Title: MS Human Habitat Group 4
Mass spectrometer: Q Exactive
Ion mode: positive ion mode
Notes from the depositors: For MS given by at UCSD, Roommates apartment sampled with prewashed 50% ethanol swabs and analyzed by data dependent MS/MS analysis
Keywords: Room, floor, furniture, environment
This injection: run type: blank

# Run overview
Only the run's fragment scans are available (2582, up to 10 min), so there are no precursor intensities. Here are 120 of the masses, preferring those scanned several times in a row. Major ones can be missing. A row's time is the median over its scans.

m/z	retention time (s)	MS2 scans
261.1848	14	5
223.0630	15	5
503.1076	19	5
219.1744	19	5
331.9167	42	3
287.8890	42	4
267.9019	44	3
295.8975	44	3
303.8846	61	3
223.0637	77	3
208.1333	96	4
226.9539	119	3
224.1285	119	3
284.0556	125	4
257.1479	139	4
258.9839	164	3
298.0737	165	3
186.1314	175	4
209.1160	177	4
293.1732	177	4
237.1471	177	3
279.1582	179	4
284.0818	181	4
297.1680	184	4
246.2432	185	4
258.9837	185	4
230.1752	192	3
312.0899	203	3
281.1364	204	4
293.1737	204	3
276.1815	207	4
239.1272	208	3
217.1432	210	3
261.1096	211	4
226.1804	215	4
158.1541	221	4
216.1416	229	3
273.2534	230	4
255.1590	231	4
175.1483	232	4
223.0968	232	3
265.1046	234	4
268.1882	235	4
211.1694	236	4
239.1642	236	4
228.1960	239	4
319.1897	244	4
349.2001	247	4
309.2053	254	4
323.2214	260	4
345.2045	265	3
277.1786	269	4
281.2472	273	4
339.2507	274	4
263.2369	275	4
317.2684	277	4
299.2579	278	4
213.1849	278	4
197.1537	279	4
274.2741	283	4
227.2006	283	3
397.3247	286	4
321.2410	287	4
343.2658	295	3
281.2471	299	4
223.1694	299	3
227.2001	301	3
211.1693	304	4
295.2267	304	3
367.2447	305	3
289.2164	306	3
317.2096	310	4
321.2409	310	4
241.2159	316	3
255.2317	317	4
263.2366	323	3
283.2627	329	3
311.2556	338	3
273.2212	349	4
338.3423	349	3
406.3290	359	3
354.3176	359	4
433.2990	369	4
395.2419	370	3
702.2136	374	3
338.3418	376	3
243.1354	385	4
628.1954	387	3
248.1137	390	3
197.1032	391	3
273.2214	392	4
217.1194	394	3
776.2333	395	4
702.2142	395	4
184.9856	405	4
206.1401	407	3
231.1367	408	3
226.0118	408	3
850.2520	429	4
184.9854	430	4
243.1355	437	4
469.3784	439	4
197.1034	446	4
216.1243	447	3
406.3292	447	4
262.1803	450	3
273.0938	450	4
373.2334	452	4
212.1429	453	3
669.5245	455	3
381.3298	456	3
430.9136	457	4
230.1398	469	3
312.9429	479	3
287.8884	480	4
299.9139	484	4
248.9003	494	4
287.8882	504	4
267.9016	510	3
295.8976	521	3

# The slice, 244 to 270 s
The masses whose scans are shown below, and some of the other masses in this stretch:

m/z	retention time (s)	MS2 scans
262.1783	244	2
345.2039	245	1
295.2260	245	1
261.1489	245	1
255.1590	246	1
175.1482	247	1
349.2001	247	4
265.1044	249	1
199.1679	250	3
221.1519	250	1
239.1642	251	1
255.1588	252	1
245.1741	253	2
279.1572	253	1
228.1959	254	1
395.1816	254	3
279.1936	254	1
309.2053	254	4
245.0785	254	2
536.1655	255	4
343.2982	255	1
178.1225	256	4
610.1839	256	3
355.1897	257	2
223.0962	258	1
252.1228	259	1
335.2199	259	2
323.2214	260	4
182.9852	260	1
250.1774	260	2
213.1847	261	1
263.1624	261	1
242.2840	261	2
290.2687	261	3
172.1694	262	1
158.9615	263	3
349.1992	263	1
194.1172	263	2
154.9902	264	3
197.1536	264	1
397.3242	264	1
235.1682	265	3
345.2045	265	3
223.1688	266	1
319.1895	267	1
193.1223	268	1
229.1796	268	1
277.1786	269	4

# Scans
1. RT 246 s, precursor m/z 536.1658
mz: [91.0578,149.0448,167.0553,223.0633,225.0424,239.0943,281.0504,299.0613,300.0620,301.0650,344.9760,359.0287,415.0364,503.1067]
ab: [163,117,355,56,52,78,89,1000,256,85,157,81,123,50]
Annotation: Likely siloxane background ion.

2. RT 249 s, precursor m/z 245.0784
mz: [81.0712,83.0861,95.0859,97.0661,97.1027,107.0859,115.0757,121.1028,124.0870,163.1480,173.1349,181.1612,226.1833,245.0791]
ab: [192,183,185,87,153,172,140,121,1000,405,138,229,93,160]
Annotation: Ion formula probably C12H14NaO4+. Another ion of the same compound would help confirm this.

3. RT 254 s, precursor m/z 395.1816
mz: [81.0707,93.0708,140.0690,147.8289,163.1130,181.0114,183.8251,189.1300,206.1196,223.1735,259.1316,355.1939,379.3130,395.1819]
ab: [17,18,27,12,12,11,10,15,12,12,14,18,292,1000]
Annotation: Low-mass fragments fit 93.0708 C7H9+, 81.0707 C6H9+. Formula: undetermined. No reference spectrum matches.

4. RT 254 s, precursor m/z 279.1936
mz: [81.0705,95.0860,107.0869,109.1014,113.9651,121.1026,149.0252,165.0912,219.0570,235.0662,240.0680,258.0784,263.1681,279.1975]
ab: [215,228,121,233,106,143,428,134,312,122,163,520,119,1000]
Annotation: Ion formula probably C17H27O3+. A better scan would help confirm this.

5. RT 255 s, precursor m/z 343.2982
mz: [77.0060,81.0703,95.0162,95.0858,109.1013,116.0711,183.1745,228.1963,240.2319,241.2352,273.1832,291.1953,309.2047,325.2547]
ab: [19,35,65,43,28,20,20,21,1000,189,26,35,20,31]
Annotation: Ion formula probably C19H39N2O3+.
Fragment ions:
- 95.0858 C7H11+
- 240.2319 C15H30NO+

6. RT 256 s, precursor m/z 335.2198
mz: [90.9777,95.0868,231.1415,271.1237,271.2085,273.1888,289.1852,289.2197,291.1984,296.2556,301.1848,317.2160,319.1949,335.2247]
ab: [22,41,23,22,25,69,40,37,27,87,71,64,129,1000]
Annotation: Formula: undetermined. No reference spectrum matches.

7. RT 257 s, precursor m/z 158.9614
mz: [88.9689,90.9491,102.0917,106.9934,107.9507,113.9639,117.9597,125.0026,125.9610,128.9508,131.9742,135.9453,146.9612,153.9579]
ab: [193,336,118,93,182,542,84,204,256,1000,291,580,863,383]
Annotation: Likely salt cluster ion.

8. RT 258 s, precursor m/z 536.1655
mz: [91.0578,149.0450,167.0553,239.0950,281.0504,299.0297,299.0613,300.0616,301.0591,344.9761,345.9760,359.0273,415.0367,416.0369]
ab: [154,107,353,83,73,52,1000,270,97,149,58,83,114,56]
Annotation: Likely siloxane background ion.

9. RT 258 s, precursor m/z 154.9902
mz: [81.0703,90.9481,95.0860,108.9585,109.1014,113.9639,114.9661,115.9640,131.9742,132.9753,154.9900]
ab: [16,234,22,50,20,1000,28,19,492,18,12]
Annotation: Likely inorganic or metal-containing ion.

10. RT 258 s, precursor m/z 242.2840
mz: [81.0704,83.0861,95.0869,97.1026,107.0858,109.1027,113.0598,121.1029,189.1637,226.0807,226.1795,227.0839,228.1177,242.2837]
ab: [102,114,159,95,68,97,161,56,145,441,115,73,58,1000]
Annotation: Ion formula C16H36N+; adduct and structure open. A better scan would help confirm this.

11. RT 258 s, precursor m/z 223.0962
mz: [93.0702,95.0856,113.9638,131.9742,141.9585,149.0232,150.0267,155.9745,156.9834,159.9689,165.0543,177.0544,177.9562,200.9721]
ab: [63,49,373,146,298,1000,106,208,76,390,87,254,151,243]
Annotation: Diethyl phthalate, CCOC(=O)c1ccccc1C(=O)OCC; C12H14O4, [M+H]+. No standard was run. Some main peaks are unassigned, so the spectrum may be mixed.

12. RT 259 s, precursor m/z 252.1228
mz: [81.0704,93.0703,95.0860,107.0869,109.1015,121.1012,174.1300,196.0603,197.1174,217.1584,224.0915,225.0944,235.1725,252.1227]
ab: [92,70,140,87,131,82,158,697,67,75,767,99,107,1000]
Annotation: Ion C13H18NO4+, likely [M+H]+ of C13H17NO4; structure open. Class: Pyridines and derivatives.
Structure candidates for C13H17NO4 [M+H]+, most likely first:
- CCOC(=O)c1cc(C(=O)OCC)c(C)nc1C (0.48)
- diethyl 2-ethylpyridine-3,5-dicarboxylate, CCOC(=O)c1cnc(CC)c(C(=O)OCC)c1 (0.07)
- not listed (0.45)
Fragment ions:
- 81.0704 C6H9+
- 93.0703 C7H9+
- 95.0860 C7H11+
- 109.1015 C8H13+
- 121.1012 C9H13+
- 196.0603 C9H10NO4+ loss of C4H8
- 197.1174 C11H17O3+ loss of C2HNO
- 224.0915 C11H14NO4+ loss of C2H4
- 252.1227 precursor

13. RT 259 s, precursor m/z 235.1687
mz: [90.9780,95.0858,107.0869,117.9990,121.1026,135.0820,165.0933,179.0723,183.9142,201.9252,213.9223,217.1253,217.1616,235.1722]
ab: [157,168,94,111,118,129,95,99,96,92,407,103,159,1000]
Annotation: Low-mass fragments fit 95.0858 C7H11+. Formula: undetermined. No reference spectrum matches.

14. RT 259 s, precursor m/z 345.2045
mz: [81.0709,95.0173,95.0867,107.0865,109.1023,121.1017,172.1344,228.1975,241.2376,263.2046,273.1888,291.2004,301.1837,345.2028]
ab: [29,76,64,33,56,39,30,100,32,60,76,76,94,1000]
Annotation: Ion formula probably C19H30NaO4+. Another ion of the same compound would help confirm this.

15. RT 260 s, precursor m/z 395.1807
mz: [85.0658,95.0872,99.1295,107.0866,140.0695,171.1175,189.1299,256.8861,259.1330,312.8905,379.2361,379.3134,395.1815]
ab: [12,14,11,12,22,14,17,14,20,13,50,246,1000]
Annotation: Low-mass fragments fit 171.1175 C13H15+, 107.0866 C8H11+. Formula: undetermined. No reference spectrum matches.

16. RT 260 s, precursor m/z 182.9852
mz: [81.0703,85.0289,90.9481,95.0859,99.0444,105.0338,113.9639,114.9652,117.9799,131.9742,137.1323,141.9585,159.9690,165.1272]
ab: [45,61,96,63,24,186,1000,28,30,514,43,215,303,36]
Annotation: Likely inorganic or metal-containing ion.

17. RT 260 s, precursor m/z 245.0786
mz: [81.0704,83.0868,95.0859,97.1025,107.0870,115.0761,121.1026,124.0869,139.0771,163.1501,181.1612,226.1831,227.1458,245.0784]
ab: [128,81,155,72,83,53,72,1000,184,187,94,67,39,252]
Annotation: Appears at about the same time as scan 11, and the two masses fit one molecule, C12H14O4, as [M+H]+ there and [M+Na]+ here. The ion is then C12H14NaO4+.

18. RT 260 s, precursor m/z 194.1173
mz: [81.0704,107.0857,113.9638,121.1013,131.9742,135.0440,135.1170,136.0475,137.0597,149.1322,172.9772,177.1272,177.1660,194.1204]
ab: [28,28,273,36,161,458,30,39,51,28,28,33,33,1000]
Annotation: Neutral losses: C3H9N to 135.0440. Low-mass fragments fit 135.1170 C10H15+, 121.1013 C9H13+, 107.0857 C8H11+, 81.0704 C6H9+. Formula: undetermined. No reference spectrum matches.

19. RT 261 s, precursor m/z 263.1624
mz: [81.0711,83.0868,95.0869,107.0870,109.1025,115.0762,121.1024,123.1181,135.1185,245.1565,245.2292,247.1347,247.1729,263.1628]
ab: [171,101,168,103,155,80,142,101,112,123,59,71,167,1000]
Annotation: Low-mass fragments fit 115.0762 C6H11O2+. Formula: undetermined. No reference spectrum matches.

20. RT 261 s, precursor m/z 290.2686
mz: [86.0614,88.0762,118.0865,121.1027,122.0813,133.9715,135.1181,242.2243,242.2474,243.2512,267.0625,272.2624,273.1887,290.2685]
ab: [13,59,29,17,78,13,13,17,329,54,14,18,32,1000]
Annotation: Ion C16H36NO3+, likely [M+H]+ of C16H35NO3; structure open.
Structure candidates for C16H35NO3 [M+H]+, most likely first:
- N,N-bis(2-hydroxyethyl)dodecan-1-amine oxide, CCCCCCCCCCCC[N+]([O-])(CCO)CCO (0.46)
- not listed (0.54)
Fragment ions:
- 88.0762 C4H10NO+
- 118.0865 C5H12NO2+
- 122.0813 C4H12NO3+
- 242.2474 C15H32NO+ loss of CH4O2
- 290.2685 precursor

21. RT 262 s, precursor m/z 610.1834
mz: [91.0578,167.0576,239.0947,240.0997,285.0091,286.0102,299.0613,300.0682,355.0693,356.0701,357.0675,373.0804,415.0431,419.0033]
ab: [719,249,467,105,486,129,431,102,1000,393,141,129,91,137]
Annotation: Likely siloxane background ion.

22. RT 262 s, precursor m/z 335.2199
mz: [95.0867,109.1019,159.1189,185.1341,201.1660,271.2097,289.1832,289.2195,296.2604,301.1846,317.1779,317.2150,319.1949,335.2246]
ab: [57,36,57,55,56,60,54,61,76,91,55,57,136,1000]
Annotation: Low-mass fragments fit 109.1019 C8H13+. Formula: undetermined. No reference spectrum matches.

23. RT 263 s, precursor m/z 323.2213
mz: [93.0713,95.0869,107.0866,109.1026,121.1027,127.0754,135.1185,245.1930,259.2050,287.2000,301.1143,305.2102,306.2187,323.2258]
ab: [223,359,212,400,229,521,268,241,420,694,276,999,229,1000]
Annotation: Neutral losses: H2O to 305.2102, 2 H2O to 287.2000, CH2O2 + H2O to 259.2050. Candidate ion formulas, none certain: C19H31O4+, score 0.88. The first would be C19H30O4 as [M+H]+. Under C19H31O4+: fragments: 305.2102 C19H29O3+, 287.2000 C19H27O2+, 259.2050 C18H27O+, 127.0754 C7H11O2+, 107.0866 C8H11+. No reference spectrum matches.

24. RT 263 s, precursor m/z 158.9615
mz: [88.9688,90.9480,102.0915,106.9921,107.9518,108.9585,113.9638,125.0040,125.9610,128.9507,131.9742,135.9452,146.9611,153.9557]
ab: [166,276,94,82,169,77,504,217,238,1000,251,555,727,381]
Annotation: Likely salt cluster ion.

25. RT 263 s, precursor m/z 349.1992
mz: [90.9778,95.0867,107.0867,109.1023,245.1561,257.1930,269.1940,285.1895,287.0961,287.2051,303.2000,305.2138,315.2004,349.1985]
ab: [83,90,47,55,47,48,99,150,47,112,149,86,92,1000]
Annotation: Formula: undetermined. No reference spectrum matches.

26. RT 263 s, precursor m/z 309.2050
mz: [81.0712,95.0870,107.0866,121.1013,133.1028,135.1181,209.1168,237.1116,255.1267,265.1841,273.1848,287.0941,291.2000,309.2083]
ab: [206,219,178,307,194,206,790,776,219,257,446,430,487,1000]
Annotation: Ion formula probably C18H29O4+.

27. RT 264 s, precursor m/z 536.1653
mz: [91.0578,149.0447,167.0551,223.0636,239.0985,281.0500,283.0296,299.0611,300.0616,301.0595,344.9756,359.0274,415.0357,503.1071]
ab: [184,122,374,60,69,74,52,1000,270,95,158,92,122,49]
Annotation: Likely siloxane background ion.

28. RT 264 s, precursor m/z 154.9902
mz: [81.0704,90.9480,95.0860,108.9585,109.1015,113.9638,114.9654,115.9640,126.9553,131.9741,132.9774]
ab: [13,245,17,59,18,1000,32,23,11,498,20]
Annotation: Likely inorganic or metal-containing ion.

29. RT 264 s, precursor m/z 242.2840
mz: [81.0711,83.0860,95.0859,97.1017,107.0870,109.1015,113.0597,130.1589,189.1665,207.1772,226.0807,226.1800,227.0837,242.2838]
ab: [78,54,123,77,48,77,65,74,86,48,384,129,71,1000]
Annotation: Ion formula probably C16H36N+. A better scan would help confirm this.

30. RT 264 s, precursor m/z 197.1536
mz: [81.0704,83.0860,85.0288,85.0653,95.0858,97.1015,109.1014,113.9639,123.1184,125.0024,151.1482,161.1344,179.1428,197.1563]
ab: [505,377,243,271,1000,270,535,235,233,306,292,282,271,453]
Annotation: Ion formula C12H21O2+; adduct and structure open.
Fragment ions:
- 81.0704 C6H9+
- 83.0860 C6H11+
- 85.0288 C4H5O2+
- 85.0653 C5H9O+
- 95.0858 C7H11+
- 97.1015 C7H13+
- 109.1014 C8H13+ loss of C4H8O2
- 151.1482 C11H19+ loss of CH2O2
- 179.1428 C12H19O+ loss of H2O
- 197.1563 precursor

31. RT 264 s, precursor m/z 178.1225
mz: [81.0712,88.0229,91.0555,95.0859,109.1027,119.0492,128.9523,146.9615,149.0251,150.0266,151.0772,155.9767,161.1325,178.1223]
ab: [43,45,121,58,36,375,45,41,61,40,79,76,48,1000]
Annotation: Ion formula C11H16NO+; adduct and structure open. A better scan would help confirm this.

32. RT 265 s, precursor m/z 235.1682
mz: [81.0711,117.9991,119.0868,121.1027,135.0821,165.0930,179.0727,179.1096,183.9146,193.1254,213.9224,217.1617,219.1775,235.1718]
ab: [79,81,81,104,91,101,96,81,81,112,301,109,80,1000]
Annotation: Formula: undetermined. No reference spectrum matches.

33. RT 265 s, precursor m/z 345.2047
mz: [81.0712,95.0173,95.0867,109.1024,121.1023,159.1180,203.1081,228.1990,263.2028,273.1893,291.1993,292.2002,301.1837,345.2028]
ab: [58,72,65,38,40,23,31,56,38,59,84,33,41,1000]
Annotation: Low-mass fragments fit 159.1180 C12H15+. Formula: undetermined. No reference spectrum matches.

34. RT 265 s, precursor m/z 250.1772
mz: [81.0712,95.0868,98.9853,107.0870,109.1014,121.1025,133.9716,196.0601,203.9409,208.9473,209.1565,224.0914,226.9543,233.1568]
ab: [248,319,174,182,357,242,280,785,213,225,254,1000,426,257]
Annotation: Likely inorganic or metal-containing ion. A better scan would help confirm this.

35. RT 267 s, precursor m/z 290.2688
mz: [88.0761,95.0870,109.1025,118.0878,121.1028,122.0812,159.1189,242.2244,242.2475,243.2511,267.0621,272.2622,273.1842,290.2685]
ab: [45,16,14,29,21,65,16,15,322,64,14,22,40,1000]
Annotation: Ion formula probably C16H36NO3+. Another ion of the same compound would help confirm this.
Fragment ions:
- 88.0761 C4H10NO+
- 122.0812 C4H12NO3+
- 242.2475 C15H32NO+ loss of CH4O2
- 290.2685 precursor

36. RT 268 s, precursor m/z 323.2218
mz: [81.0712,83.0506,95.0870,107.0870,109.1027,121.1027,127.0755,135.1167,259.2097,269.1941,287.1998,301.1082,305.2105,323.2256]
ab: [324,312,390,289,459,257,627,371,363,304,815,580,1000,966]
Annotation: Candidate ion formulas, none certain: C19H31O4+, score 0.78. The first would be C19H30O4 as [M+H]+. Under C19H31O4+: assigned product ions: 305.2105 C19H29O3+, 287.1998 C19H27O2+, 135.1167 C10H15+, 127.0755 C7H11O2+. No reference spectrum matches.

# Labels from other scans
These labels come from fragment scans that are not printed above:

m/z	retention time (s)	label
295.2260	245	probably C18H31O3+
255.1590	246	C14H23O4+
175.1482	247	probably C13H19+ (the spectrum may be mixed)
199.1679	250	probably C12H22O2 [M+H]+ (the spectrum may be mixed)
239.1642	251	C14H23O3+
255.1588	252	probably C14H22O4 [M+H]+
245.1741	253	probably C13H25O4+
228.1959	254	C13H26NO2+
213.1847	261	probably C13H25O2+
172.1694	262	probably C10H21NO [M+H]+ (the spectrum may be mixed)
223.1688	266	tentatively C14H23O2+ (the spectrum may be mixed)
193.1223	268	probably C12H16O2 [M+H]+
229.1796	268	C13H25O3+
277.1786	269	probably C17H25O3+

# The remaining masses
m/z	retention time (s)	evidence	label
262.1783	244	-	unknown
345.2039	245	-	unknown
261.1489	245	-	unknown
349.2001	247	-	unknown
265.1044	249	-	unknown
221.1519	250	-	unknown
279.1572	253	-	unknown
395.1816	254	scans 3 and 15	unknown
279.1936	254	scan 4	tentatively C17H27O3+
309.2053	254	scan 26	tentatively C18H29O4+
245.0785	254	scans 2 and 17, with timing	probably [M+Na]+ of the molecule that gives 223.0962 (likely Diethyl phthalate), usually a lab contaminant
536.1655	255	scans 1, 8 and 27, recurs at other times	probably a siloxane background ion (perhaps background, or a peak's tail)
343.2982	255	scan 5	tentatively C19H39N2O3+
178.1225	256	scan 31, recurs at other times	probably C11H16NO+ (perhaps background, or a peak's tail)
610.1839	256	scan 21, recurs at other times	probably a siloxane background ion (perhaps background, or a peak's tail)
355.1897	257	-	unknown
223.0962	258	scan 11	likely Diethyl phthalate, C12H14O4 [M+H]+ (the spectrum may be mixed), usually a lab contaminant
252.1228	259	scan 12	probably C13H17NO4 [M+H]+
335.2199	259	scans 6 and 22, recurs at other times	unknown (perhaps background, or a peak's tail)
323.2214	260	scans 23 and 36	unknown
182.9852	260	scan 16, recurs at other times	probably an inorganic or metal-containing ion (perhaps background, or a peak's tail)
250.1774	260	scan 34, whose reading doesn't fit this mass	unknown
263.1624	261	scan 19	unknown
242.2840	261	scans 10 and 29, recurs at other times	probably C16H36N+ (perhaps background, or a peak's tail)
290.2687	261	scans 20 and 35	probably C16H35NO3 [M+H]+
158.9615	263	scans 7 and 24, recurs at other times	probably a salt cluster ion (perhaps background, or a peak's tail)
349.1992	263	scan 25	unknown
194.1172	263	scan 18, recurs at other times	unknown (perhaps background, or a peak's tail)
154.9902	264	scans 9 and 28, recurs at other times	probably an inorganic or metal-containing ion (perhaps background, or a peak's tail)
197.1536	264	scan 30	C12H21O2+
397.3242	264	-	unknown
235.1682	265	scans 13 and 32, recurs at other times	unknown (perhaps background, or a peak's tail)
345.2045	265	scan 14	tentatively C19H30NaO4+
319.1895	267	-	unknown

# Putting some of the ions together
- At 258 s, 2 masses probably come from one molecule, likely Diethyl phthalate (C12H14O4), usually a lab contaminant: 223.0962 [M+H]+ and 245.0785 [M+Na]+.